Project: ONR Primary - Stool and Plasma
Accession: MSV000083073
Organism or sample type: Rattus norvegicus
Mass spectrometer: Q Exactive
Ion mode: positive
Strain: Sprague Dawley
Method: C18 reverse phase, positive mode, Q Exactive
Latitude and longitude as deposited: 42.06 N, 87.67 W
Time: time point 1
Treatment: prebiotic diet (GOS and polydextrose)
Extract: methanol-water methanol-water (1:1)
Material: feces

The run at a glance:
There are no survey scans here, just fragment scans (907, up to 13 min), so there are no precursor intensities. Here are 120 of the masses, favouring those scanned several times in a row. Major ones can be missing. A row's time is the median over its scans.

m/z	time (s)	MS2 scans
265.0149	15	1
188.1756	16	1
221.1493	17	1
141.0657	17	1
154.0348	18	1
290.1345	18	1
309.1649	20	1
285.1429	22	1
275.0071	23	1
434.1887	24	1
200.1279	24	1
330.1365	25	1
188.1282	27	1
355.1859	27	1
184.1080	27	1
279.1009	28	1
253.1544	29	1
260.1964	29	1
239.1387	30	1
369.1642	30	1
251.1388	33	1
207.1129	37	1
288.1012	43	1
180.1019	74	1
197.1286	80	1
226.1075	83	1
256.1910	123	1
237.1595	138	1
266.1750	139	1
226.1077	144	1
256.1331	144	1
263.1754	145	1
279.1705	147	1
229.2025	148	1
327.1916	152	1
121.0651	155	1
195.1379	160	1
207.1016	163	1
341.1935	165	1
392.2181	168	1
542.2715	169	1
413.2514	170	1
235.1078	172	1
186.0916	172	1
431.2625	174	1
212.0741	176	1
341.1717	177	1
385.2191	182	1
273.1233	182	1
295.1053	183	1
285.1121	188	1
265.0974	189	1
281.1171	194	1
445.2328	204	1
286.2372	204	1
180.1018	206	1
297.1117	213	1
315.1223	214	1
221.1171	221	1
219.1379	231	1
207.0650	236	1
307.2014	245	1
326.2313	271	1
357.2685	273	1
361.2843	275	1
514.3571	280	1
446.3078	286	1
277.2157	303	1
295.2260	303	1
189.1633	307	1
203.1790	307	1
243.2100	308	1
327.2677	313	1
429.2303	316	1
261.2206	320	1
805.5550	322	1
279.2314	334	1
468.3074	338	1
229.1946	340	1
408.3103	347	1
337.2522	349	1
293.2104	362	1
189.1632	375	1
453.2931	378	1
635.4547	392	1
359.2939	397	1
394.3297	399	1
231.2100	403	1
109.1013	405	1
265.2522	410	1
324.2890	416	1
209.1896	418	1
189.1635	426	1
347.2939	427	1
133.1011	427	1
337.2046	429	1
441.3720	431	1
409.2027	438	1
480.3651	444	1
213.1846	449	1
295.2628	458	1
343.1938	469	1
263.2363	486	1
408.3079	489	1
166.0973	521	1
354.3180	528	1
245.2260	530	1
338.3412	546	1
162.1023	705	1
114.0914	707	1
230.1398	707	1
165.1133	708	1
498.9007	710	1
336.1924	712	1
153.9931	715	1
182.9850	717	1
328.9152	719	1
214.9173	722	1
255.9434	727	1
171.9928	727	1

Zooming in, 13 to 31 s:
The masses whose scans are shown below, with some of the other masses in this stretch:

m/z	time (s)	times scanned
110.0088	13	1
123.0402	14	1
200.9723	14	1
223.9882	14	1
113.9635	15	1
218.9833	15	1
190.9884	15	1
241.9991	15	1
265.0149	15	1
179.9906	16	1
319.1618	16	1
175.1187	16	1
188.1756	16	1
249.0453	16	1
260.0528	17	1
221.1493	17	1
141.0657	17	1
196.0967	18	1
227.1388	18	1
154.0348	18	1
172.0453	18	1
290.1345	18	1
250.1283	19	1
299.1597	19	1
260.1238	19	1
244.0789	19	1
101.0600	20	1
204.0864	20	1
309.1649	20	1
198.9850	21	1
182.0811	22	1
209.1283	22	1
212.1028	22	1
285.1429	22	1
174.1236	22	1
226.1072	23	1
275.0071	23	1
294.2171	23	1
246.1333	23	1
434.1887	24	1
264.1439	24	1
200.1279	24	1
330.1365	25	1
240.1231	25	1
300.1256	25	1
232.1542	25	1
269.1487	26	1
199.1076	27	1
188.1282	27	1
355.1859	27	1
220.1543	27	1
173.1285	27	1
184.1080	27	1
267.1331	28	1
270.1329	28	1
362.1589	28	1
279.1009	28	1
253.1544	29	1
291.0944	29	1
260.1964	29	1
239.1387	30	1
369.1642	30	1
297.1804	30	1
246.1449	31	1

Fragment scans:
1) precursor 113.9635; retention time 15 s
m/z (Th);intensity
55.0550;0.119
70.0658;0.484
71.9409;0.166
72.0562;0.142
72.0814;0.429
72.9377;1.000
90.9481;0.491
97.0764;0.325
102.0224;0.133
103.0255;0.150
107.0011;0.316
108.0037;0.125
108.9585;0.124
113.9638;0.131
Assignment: Likely iron adduct ion: FeC2H4NO+. This scan alone may not settle the call. Estimated probability 0.95.

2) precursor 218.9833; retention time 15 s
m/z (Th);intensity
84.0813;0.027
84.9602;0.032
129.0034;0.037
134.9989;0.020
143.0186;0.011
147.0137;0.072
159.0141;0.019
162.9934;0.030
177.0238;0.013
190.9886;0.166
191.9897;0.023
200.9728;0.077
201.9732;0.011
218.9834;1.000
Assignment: Likely inorganic or metal-containing ion. This scan alone may not settle the call. Estimated probability 0.78.

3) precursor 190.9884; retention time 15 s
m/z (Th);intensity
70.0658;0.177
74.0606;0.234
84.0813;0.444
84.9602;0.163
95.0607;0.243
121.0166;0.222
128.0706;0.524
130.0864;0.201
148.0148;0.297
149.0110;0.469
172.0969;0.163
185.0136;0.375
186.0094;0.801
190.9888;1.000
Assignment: No annotation.

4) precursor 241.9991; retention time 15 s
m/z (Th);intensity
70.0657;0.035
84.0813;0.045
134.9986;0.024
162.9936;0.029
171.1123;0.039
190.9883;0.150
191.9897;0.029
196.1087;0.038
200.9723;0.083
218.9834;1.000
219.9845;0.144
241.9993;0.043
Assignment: Likely inorganic or metal-containing ion. Estimated probability 0.80.

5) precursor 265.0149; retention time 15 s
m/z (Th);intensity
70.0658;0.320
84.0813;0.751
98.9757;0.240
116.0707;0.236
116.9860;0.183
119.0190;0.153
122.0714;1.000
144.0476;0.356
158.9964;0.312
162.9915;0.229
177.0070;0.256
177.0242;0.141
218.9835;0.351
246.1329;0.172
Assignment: Low-mass fragments fit 70.0658 C4H8N+. Commonly read as 70.0658 (proline immonium), though other structures fit.

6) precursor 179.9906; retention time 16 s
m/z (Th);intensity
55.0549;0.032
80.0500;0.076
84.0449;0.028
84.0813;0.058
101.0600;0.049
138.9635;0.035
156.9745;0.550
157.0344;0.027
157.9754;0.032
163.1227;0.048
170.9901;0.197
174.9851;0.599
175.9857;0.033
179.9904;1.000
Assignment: Likely inorganic or metal-containing ion. Estimated probability 0.80.

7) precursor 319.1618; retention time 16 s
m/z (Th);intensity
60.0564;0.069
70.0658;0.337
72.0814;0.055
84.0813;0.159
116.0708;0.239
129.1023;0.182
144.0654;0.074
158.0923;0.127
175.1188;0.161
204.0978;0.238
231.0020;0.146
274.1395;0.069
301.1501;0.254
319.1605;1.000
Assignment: Ion C12H23N4O6+, likely [M+H]+ of C12H22N4O6; structure open. Estimated probability 0.84. Likely class: Carboxylic acids and derivatives.
Chance of each structure for C12H22N4O6 [M+H]+: Imidazolone A, NC(CCCN=C1NC(=O)C(CC(O)C(O)CO)N1)C(=O)O: 0.32 | NC1=NC(CC(O)C(O)CO)C(=O)N1CCCC(N)C(=O)O: 0.09 | N=C1NC(=O)C(CC(O)C(O)CO)N1CCCC(N)C(=O)O: 0.07 | CC1(O)NC(=NCCCC(N)C(=O)O)NC(C)(C(=O)O)C1O: 0.04 | none of these: 0.48
Peak formulas, by exact mass: 70.0658 C4H8N+ | 72.0814 C4H10N+ | 84.0813 C5H10N+ | 116.0708 C5H10NO2+ | 129.1023 C6H13N2O+ | 144.0654 C6H10NO3+ | 158.0923 C6H12N3O2+ | 175.1188 C6H15N4O2+ | 204.0978 C7H14N3O4+ | 274.1395 C11H20N3O5+ loss of CH3NO | 301.1501 C12H21N4O5+ loss of H2O | 319.1605 precursor

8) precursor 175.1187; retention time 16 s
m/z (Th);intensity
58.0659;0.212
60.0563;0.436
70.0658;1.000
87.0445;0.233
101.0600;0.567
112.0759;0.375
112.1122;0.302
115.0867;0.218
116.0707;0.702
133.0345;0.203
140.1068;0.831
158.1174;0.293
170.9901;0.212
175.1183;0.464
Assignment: Ion C6H15N4O2+, likely [M+H]+ of C6H14N4O2; structure open. Estimated probability 0.83.
Chance of each structure for C6H14N4O2 [M+H]+: Arginine, NC(N)=NCCCC(N)C(=O)O: 0.28 | none of these: 0.72
Peak formulas, by exact mass: 58.0659 C3H8N+ | 70.0658 C4H8N+ | 87.0445 C4H7O2+ loss of C2H8N4 | 115.0867 C5H11N2O+ loss of CH4N2O | 116.0707 C5H10NO2+ loss of CH5N3 | 175.1183 precursor

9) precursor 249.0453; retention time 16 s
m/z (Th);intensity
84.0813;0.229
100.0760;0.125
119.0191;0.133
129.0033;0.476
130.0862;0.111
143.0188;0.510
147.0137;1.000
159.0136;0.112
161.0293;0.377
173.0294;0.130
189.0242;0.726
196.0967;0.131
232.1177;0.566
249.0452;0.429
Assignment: Neutral losses: C2H4O2 to 189.0242.

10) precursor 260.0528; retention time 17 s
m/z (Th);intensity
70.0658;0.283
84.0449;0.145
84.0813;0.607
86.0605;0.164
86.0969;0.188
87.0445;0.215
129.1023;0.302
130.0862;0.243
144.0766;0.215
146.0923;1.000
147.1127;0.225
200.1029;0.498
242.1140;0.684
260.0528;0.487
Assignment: Tentative composition C8H15KNO6+. Another ion of the same compound would help confirm this.

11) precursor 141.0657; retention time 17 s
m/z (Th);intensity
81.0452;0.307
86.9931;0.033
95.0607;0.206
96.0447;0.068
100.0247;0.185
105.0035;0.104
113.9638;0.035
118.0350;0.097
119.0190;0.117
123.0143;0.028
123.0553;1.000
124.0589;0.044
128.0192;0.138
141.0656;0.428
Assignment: Ion C6H9N2O2+, likely [M+H]+ of C6H8N2O2; structure open. This scan alone may not settle the call. Estimated probability 0.91.
Chance of each structure for C6H8N2O2 [M+H]+: imidazole propionate, O=C(O)CCc1c[nH]cn1: 0.44 | 2-(1,2-dihydropyrazin-2-yl)acetic acid, O=C(O)CC1C=NC=CN1: 0.05 | none of these: 0.51
Peak formulas, by exact mass: 81.0452 C4H5N2+ loss of C2H4O2 | 95.0607 C5H7N2+ loss of CH2O2 | 96.0447 C5H6NO+ loss of CH3NO | 123.0553 C6H7N2O+ loss of H2O | 141.0656 precursor

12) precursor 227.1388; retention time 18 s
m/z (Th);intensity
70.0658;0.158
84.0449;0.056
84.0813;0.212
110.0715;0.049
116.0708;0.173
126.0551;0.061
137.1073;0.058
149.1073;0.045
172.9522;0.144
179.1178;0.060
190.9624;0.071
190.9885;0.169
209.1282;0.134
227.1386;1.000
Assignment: Ion C11H19N2O3+, likely [M+H]+ of C11H18N2O3; structure open. This scan alone may not settle the call. Estimated probability 0.73.
Peak formulas, by exact mass: 70.0658 C4H8N+ | 84.0449 C4H6NO+ | 84.0813 C5H10N+ | 116.0708 C5H10NO2+ | 126.0551 C6H8NO2+ | 137.1073 C8H13N2+ loss of C3H6O3 | 149.1073 C9H13N2+ loss of C2H6O3 | 179.1178 C10H15N2O+ loss of CH4O2 | 209.1282 C11H17N2O2+ loss of H2O | 227.1386 precursor

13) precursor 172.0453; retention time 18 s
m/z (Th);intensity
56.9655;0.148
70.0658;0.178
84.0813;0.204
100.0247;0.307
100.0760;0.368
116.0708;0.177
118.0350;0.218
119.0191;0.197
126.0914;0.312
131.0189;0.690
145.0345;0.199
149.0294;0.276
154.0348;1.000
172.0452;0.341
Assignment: Neutral losses: H2O to 154.0348, HCN to 145.0345.

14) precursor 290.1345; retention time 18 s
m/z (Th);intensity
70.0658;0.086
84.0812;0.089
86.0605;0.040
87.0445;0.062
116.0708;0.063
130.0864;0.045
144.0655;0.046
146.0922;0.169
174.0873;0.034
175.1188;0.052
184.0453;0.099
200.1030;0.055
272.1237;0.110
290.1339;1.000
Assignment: Ion formula C11H20N3O6+; adduct and structure open. This scan alone may not settle the call. Estimated probability 0.90.
Peak formulas, by exact mass: 70.0658 C4H8N+ | 84.0812 C5H10N+ | 86.0605 C4H8NO+ | 87.0445 C4H7O2+ | 116.0708 C5H10NO2+ | 130.0864 C6H12NO2+ | 144.0655 C6H10NO3+ | 146.0922 C5H12N3O2+ | 174.0873 C6H12N3O3+ | 200.1030 C8H14N3O3+ loss of C3H6O3 | 272.1237 C11H18N3O5+ loss of H2O | 290.1339 precursor

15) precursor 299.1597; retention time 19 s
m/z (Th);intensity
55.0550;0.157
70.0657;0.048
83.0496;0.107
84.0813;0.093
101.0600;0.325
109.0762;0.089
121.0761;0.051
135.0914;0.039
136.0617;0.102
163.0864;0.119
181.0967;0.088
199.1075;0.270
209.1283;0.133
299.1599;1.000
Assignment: Low-mass fragments fit 136.0617 C5H6N5+, 135.0914 C8H11N2+, 121.0761 C7H9N2+, 109.0762 C6H9N2+, 101.0600 C5H9O2+, 84.0813 C5H10N+, 83.0496 C5H7O+, 70.0657 C4H8N+. Commonly read as 136.0617 (protonated adenine), 84.0813 (lysine or pipecolate immonium), though other structures fit.

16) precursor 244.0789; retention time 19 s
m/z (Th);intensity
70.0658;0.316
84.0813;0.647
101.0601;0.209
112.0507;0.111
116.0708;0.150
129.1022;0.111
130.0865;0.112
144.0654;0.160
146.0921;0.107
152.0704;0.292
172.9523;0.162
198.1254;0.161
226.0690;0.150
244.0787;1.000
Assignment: Ion C8H15NNaO6+, likely [M+Na]+ of C8H15NO6; structure open. This scan alone may not settle the call. Estimated probability 0.82.
Chance of each structure for C8H15NO6 [M+Na]+: N-acetylglucosamine, CC(=O)NC1C(O)OC(CO)C(O)C1O: 0.20 | CN(C=O)C1C(O)OC(CO)C(O)C1O: 0.11 | N-Acetyl-D-Mannosamine, CC(=O)NC(C=O)C(O)C(O)C(O)CO: 0.07 | none of these: 0.62
Peak formulas, by exact mass: 70.0658 C4H8N+ | 84.0813 C5H10N+ | 101.0601 C5H9O2+ | 116.0708 C5H10NO2+ | 130.0865 C6H12NO2+ | 144.0654 C6H10NO3+ | 152.0704 C8H10NO2+ | 226.0690 C8H13NNaO5+ loss of H2O | 244.0787 precursor

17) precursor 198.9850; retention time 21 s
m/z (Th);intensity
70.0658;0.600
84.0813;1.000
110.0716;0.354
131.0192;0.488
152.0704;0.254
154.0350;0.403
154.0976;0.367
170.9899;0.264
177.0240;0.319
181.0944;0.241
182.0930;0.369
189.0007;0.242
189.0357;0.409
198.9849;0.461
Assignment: Neutral losses: CO to 170.9899.

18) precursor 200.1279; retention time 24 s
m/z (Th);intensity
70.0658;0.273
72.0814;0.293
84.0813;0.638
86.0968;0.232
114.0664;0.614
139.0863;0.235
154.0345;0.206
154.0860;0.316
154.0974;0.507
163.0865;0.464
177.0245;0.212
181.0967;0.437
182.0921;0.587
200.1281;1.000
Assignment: Ion formula C10H18NO3+; adduct and structure open. This scan alone may not settle the call.

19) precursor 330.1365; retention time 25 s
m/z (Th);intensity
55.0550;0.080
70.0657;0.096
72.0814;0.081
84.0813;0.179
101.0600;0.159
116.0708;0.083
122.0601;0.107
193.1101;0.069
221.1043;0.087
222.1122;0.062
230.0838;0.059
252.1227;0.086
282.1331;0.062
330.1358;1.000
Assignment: Neutral losses: CH4S to 282.1331. Low-mass fragments fit 122.0601 C7H8NO+, 116.0708 C5H10NO2+, 101.0600 C5H9O2+, 84.0813 C5H10N+, 72.0814 C4H10N+, 70.0657 C4H8N+. Commonly read as 84.0813 (lysine or pipecolate immonium), 70.0657 (proline immonium), though other structures fit. Tentative formulas, best first: C15H24NO5S+ 0.39.

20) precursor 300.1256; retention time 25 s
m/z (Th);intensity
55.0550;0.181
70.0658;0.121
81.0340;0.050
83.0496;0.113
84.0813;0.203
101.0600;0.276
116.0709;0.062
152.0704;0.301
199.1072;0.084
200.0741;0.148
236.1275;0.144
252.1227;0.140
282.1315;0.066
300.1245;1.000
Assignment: Neutral losses: CH4S to 252.1227. Low-mass fragments fit 116.0709 C5H10NO2+, 101.0600 C5H9O2+, 84.0813 C5H10N+, 83.0496 C5H7O+, 81.0340 C5H5O+, 70.0658 C4H8N+. Commonly read as 84.0813 (lysine or pipecolate immonium), 70.0658 (proline immonium), though other structures fit. Tentative formulas, best first: C14H22NO4S+ 0.39.

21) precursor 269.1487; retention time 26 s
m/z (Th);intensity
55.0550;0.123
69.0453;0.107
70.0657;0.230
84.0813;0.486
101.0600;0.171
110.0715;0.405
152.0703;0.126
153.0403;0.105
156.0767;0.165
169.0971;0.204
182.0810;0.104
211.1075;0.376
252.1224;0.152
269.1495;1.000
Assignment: Tentative composition C13H21N2O4+. Estimated probability 0.78.
Peak formulas, by exact mass: 55.0550 C4H7+ | 69.0453 C3H5N2+ | 70.0657 C4H8N+ | 84.0813 C5H10N+ | 101.0600 C5H9O2+ | 152.0703 C8H10NO2+ | 169.0971 C8H13N2O2+ | 182.0810 C9H12NO3+ loss of C4H9NO | 211.1075 C10H15N2O3+ loss of C3H6O | 252.1224 C13H18NO4+ loss of NH3 | 269.1495 precursor

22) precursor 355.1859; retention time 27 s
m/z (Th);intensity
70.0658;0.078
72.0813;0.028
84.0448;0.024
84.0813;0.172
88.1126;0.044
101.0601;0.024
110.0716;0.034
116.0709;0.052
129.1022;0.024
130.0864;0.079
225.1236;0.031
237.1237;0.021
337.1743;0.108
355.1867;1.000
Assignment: Ion C17H27N2O6+, likely [M+H]+ of C17H26N2O6; structure open. Estimated probability 0.75. Likely class: Carboxylic acids and derivatives.
Peak formulas, by exact mass: 70.0658 C4H8N+ | 72.0813 C4H10N+ | 84.0448 C4H6NO+ | 84.0813 C5H10N+ | 88.1126 C5H14N+ | 101.0601 C5H9O2+ | 116.0709 C5H10NO2+ | 129.1022 C6H13N2O+ | 130.0864 C6H12NO2+ | 225.1236 C11H17N2O3+ | 237.1237 C12H17N2O3+ | 355.1867 precursor

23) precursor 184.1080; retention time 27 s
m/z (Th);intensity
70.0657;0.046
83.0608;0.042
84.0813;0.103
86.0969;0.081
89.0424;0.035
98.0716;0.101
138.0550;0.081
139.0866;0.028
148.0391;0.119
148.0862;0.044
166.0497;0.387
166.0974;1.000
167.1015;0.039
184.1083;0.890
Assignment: Ion C8H14N3O2+, likely [M+H]+ of C8H13N3O2; structure open. Estimated probability 0.76.
Peak formulas, by exact mass: 70.0657 C4H8N+ | 83.0608 C4H7N2+ | 84.0813 C5H10N+ | 86.0969 C5H12N+ loss of C3H2N2O2 | 98.0716 C4H8N3+ loss of C4H6O2 | 138.0550 C7H8NO2+ loss of CH6N2 | 148.0862 C8H10N3+ loss of 2 H2O | 166.0974 C8H12N3O+ loss of H2O | 184.1083 precursor

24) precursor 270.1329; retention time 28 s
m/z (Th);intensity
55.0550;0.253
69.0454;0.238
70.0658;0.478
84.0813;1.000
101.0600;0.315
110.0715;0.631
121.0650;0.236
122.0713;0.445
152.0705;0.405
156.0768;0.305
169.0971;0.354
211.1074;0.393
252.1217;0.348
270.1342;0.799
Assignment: Tentative composition C13H20NO5+. Another ion of the same compound would help confirm this. Estimated probability 0.85.
Peak formulas, by exact mass: 55.0550 C4H7+ | 70.0658 C4H8N+ | 84.0813 C5H10N+ | 101.0600 C5H9O2+ | 121.0650 C8H9O+ | 152.0705 C8H10NO2+ | 270.1342 precursor

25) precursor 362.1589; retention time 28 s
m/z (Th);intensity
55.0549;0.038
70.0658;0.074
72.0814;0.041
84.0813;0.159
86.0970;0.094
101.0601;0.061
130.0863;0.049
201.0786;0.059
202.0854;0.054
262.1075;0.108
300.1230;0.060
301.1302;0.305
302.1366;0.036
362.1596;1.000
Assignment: Tentative composition C19H24NO6+. This scan alone may not settle the call. Estimated probability 0.75.
Peak formulas, by exact mass: 55.0549 C4H7+ | 70.0658 C4H8N+ | 72.0814 C4H10N+ | 84.0813 C5H10N+ | 86.0970 C5H12N+ | 101.0601 C5H9O2+ | 130.0863 C6H12NO2+ | 201.0786 C12H11NO2+• | 262.1075 C14H16NO4+ | 300.1230 C17H18NO4+ loss of C2H6O2 | 301.1302 C17H19NO4+• | 362.1596 precursor

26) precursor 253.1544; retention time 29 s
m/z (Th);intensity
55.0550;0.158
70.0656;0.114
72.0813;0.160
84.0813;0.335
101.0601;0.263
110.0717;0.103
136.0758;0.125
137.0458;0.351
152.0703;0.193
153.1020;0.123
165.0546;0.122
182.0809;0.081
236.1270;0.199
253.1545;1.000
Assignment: Tentative composition C13H21N2O3+. Estimated probability 0.50.
Chance of each structure for C13H20N2O3 [M+H]+: NCCCCNC(Cc1ccc(O)cc1)C(=O)O: 0.19 | none of these: 0.81
Peak formulas, by exact mass: 55.0550 C4H7+ | 70.0656 C4H8N+ | 72.0813 C4H10N+ | 84.0813 C5H10N+ | 101.0601 C5H9O2+ | 136.0758 C8H10NO+ | 152.0703 C8H10NO2+ | 153.1020 C8H13N2O+ | 165.0546 C9H9O3+ loss of C4H12N2 | 182.0809 C9H12NO3+ loss of C4H9N | 253.1545 precursor

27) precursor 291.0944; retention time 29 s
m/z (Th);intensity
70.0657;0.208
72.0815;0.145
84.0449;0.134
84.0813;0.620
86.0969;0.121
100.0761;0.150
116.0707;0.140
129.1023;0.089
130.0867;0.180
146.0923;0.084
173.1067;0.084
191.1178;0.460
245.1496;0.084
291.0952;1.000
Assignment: Tentative composition C12H16N2NaO5+. Another ion of the same compound would help confirm this. Estimated probability 0.68.
Peak formulas, by exact mass: 70.0657 C4H8N+ | 72.0815 C4H10N+ | 84.0449 C4H6NO+ | 84.0813 C5H10N+ | 86.0969 C5H12N+ | 100.0761 C5H10NO+ | 116.0707 C5H10NO2+ | 129.1023 C6H13N2O+ | 130.0867 C6H12NO2+ | 173.1067 C11H13N2+ | 291.0952 precursor

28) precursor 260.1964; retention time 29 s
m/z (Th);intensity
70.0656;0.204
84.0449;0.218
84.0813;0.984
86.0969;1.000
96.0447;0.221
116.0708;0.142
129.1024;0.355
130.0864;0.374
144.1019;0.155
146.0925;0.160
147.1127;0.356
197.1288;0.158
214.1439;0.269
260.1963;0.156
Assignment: [M+H]+ of C12H25N3O3; a weak lead is H-Lys-Leu-OH, CC(C)CC(NC(=O)C(N)CCCCN)C(=O)O or something close to it. Estimated probability 0.61. Likely class: Carboxylic acids and derivatives. This scan alone may not settle the call.
Peak formulas, by exact mass: 70.0656 C4H8N+ | 84.0449 C4H6NO+ | 84.0813 C5H10N+ | 86.0969 C5H12N+ | 96.0447 C5H6NO+ | 116.0708 C5H10NO2+ | 129.1024 C6H13N2O+ | 130.0864 C6H12NO2+ | 144.1019 C7H14NO2+ | 146.0925 C5H12N3O2+ | 147.1127 C6H15N2O2+ | 197.1288 C10H17N2O2+ | 214.1439 C11H20NO3+ loss of CH6N2 | 260.1963 precursor

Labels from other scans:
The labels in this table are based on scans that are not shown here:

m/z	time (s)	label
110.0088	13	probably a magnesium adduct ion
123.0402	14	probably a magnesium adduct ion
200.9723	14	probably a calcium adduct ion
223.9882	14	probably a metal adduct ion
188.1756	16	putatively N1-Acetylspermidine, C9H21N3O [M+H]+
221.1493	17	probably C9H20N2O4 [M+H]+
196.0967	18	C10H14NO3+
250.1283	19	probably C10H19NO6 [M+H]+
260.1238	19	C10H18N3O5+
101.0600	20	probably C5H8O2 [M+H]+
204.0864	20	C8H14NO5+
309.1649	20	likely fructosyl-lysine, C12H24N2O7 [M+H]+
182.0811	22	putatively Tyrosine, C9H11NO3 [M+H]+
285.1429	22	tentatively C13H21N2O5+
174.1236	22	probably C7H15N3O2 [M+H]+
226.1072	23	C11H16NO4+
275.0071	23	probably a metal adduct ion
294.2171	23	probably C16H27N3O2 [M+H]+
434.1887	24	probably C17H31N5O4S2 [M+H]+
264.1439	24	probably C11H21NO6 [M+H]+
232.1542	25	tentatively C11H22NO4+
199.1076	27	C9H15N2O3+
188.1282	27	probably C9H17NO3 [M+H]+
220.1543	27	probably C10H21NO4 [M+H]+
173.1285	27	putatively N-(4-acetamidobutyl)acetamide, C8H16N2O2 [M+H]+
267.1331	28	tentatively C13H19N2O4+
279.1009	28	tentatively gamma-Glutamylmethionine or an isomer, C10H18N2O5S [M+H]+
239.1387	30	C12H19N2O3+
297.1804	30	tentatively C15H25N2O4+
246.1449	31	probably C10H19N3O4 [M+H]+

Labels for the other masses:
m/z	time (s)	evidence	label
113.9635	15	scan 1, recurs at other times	probably an iron adduct ion (perhaps background, or a peak's tail)
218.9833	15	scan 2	probably an inorganic or metal-containing ion
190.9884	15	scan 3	unassigned
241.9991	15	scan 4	probably an inorganic or metal-containing ion
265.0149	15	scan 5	unassigned
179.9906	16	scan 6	probably an inorganic or metal-containing ion
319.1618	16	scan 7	probably C12H22N4O6 [M+H]+
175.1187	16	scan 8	probably C6H14N4O2 [M+H]+
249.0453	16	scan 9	unassigned
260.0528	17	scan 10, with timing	probably [M+K]+ of the molecule that gives 244.0789 (C8H15NO6)
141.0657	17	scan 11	probably C6H8N2O2 [M+H]+
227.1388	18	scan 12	probably C11H18N2O3 [M+H]+
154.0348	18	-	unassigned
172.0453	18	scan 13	unassigned
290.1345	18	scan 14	probably C11H20N3O6+
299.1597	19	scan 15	unassigned
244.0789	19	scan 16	probably C8H15NO6 [M+Na]+
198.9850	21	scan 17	unassigned
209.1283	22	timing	probably [M+H-H2O]+ of the molecule that gives 227.1388 (C11H18N2O3)
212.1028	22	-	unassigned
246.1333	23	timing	probably [M+H-H2O]+ of the molecule that gives 264.1439 (C11H21NO6)
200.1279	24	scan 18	probably C10H18NO3+
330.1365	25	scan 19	unassigned
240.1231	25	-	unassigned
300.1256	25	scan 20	unassigned
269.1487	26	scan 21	tentatively C13H21N2O4+
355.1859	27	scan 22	probably C17H26N2O6 [M+H]+
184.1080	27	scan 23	probably C8H13N3O2 [M+H]+
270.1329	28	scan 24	tentatively C13H20NO5+
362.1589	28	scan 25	tentatively C19H24NO6+
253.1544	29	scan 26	tentatively C13H21N2O3+
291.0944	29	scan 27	tentatively C12H16N2NaO5+
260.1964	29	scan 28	tentatively H-Lys-Leu-OH or an isomer, C12H25N3O3 [M+H]+
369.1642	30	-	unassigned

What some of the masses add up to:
- At 18 s, 2 masses probably come from one molecule, C11H18N2O3: 227.1388 [M+H]+ and 209.1283 [M+H-H2O]+.
- At 19 s, 2 masses probably come from one molecule, C8H15NO6: 244.0789 [M+Na]+ and 260.0528 [M+K]+.
- At 24 s, 2 masses probably come from one molecule, C11H21NO6: 264.1439 [M+H]+ and 246.1333 [M+H-H2O]+.